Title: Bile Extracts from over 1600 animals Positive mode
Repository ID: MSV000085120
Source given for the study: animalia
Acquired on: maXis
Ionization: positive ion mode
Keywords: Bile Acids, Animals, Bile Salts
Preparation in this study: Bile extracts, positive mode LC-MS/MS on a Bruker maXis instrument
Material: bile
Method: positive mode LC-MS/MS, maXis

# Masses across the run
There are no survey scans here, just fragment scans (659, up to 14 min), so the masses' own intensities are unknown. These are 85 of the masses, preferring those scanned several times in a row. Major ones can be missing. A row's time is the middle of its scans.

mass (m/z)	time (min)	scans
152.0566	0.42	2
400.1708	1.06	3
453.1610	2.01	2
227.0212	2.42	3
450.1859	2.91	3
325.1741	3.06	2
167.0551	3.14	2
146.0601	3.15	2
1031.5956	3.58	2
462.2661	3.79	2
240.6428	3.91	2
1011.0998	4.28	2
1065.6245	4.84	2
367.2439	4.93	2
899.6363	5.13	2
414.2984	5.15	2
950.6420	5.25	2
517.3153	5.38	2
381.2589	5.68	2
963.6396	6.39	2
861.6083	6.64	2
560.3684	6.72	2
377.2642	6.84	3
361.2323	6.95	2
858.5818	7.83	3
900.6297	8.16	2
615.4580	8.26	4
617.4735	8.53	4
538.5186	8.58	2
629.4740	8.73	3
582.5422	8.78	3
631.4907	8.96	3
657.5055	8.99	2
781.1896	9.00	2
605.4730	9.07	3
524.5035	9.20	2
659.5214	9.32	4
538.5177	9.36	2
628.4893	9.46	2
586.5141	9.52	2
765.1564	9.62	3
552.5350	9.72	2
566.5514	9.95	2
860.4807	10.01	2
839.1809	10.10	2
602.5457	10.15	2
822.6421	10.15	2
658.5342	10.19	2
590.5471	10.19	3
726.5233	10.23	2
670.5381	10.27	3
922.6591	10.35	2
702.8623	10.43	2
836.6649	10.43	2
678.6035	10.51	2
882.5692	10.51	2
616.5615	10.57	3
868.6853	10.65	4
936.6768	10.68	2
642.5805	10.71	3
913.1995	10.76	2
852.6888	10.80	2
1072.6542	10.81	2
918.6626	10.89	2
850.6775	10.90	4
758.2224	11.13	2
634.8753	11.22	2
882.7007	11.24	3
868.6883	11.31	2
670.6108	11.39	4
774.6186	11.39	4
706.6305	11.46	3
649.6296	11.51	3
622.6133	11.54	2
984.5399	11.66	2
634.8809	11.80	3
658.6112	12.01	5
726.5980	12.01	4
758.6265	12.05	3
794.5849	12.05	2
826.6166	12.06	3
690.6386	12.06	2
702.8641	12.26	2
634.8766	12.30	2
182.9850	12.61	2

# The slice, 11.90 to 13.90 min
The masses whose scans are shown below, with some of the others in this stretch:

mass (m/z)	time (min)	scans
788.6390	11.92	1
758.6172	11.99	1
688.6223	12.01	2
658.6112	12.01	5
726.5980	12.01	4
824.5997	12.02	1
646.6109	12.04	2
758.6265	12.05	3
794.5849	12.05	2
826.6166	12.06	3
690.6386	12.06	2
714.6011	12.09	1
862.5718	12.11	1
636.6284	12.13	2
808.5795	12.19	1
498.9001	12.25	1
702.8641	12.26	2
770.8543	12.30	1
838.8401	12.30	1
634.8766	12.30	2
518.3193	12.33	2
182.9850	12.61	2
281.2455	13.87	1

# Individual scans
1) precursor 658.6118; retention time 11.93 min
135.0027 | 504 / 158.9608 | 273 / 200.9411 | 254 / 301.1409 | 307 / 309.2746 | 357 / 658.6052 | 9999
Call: Best ion formula, uncertain: C43H80NO3+. This scan alone may not settle the call.

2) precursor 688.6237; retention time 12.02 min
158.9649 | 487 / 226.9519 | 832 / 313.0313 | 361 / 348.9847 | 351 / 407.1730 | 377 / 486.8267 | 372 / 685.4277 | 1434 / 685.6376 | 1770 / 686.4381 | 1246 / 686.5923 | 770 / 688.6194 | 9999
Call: Best ion formula, uncertain: C42H83NNaO4+. Another ion of the same compound would help confirm this.

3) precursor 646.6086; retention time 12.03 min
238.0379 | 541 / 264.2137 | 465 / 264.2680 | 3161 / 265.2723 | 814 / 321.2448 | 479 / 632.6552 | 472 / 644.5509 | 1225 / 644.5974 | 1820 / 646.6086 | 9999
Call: Likely the lipid Cer 42:3;O2 (C42H79NO3, [M+H]+).

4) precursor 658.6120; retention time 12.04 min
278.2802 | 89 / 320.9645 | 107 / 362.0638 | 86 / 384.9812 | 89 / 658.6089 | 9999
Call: Best ion formula, uncertain: C43H80NO3+. This scan alone may not settle the call.

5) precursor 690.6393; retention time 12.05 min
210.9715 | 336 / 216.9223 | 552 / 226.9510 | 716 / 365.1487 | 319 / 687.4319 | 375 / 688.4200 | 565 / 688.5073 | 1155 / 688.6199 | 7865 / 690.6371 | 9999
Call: Candidate ion formulas, none certain: C44H84NO4+, score 0.13.

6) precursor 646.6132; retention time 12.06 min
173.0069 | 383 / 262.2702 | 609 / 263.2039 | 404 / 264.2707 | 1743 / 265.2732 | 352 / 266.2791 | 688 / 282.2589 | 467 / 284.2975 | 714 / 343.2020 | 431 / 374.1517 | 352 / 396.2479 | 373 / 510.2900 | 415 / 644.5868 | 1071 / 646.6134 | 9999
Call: Best ion formula, uncertain: C42H80NO3+. This scan alone may not settle the call.

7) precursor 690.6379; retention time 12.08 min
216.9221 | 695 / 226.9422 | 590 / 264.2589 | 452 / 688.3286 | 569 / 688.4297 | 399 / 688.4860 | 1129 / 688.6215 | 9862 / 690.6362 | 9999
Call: Candidate ion formulas, none certain: C44H84NO4+, score 0.10.

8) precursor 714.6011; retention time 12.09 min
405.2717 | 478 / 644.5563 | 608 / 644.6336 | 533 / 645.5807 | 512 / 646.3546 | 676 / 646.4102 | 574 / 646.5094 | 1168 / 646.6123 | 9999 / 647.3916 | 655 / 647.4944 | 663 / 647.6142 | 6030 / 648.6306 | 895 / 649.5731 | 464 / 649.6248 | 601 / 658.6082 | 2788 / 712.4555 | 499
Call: Best ion formula, uncertain: C43H81NNaO5+. Another ion of the same compound would help confirm this.

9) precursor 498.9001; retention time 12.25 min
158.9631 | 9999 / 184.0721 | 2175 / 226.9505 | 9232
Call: Likely salt cluster ion.

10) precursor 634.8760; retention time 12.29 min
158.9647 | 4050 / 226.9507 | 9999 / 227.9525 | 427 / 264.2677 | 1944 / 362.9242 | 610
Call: Likely salt cluster ion.

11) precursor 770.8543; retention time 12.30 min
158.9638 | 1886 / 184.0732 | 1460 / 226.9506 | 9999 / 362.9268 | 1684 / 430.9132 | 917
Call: Likely salt cluster ion. This scan alone may not settle the call.

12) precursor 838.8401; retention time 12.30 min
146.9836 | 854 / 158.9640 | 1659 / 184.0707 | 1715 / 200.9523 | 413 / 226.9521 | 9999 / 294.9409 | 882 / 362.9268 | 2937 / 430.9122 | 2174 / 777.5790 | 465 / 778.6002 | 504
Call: Likely salt cluster ion.

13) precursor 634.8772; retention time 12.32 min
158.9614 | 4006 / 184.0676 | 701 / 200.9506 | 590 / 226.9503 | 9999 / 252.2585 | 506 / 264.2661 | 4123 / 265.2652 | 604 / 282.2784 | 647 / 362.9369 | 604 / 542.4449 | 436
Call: Likely salt cluster ion. This scan alone may not settle the call.

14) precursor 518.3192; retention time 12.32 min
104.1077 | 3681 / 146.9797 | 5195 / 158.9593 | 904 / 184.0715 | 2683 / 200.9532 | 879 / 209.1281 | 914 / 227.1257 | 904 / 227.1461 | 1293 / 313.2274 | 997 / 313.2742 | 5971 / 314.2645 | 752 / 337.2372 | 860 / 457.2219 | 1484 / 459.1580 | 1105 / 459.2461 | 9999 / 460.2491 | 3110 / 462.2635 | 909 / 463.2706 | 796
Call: Tentatively the lipid LPC 16:0 (C24H50NO7P, [M+Na]+).
Peak formulas, by exact mass:
  459.2461: C21H41NaO7P+ (loss of C3H9N)
  313.2742: C19H37O3+
  104.1077: C5H14NO+

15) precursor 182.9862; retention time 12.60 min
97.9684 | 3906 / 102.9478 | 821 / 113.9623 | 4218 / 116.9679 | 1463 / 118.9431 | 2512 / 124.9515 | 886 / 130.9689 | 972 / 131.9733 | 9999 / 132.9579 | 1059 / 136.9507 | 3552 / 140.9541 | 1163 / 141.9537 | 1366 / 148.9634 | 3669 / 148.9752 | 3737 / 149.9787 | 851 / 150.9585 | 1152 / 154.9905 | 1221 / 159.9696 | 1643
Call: Likely inorganic or metal-containing ion. This scan alone may not settle the call.

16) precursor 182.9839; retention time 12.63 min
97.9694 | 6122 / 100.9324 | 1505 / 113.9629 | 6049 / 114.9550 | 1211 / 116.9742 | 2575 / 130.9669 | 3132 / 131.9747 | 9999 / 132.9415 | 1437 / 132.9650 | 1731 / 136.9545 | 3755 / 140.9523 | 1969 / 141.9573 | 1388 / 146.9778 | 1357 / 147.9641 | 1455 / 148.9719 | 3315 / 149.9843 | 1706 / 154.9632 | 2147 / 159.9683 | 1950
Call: Likely inorganic or metal-containing ion.

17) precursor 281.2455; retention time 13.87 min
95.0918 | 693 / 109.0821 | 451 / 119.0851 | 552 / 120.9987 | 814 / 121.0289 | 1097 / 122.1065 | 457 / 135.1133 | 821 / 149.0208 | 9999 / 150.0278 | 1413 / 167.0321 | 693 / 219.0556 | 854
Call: Best ion formula, uncertain: C18H33O2+. The call may need more than this one scan. Some main peaks are unassigned, so the spectrum may be mixed.

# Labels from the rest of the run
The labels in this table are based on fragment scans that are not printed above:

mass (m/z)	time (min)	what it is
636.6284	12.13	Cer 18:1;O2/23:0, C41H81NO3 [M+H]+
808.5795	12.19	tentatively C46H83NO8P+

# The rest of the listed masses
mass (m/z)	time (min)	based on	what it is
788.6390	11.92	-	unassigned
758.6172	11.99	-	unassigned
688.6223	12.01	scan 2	tentatively C42H83NNaO4+
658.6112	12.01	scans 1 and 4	tentatively C43H80NO3+
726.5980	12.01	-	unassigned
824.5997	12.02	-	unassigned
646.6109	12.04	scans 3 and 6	likely Cer 42:3;O2, C42H79NO3 [M+H]+
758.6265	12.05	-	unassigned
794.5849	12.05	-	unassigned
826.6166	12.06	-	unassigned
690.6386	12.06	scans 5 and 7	unassigned
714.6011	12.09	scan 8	tentatively C43H81NNaO5+
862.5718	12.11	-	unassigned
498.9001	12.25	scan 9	probably a salt cluster ion
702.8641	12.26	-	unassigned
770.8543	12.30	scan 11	probably a salt cluster ion
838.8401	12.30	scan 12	probably a salt cluster ion
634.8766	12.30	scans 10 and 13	probably a salt cluster ion
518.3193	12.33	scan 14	tentatively LPC 16:0, C24H50NO7P [M+Na]+
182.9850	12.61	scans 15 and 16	probably an inorganic or metal-containing ion
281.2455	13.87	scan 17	tentatively C18H33O2+ (the spectrum may be mixed)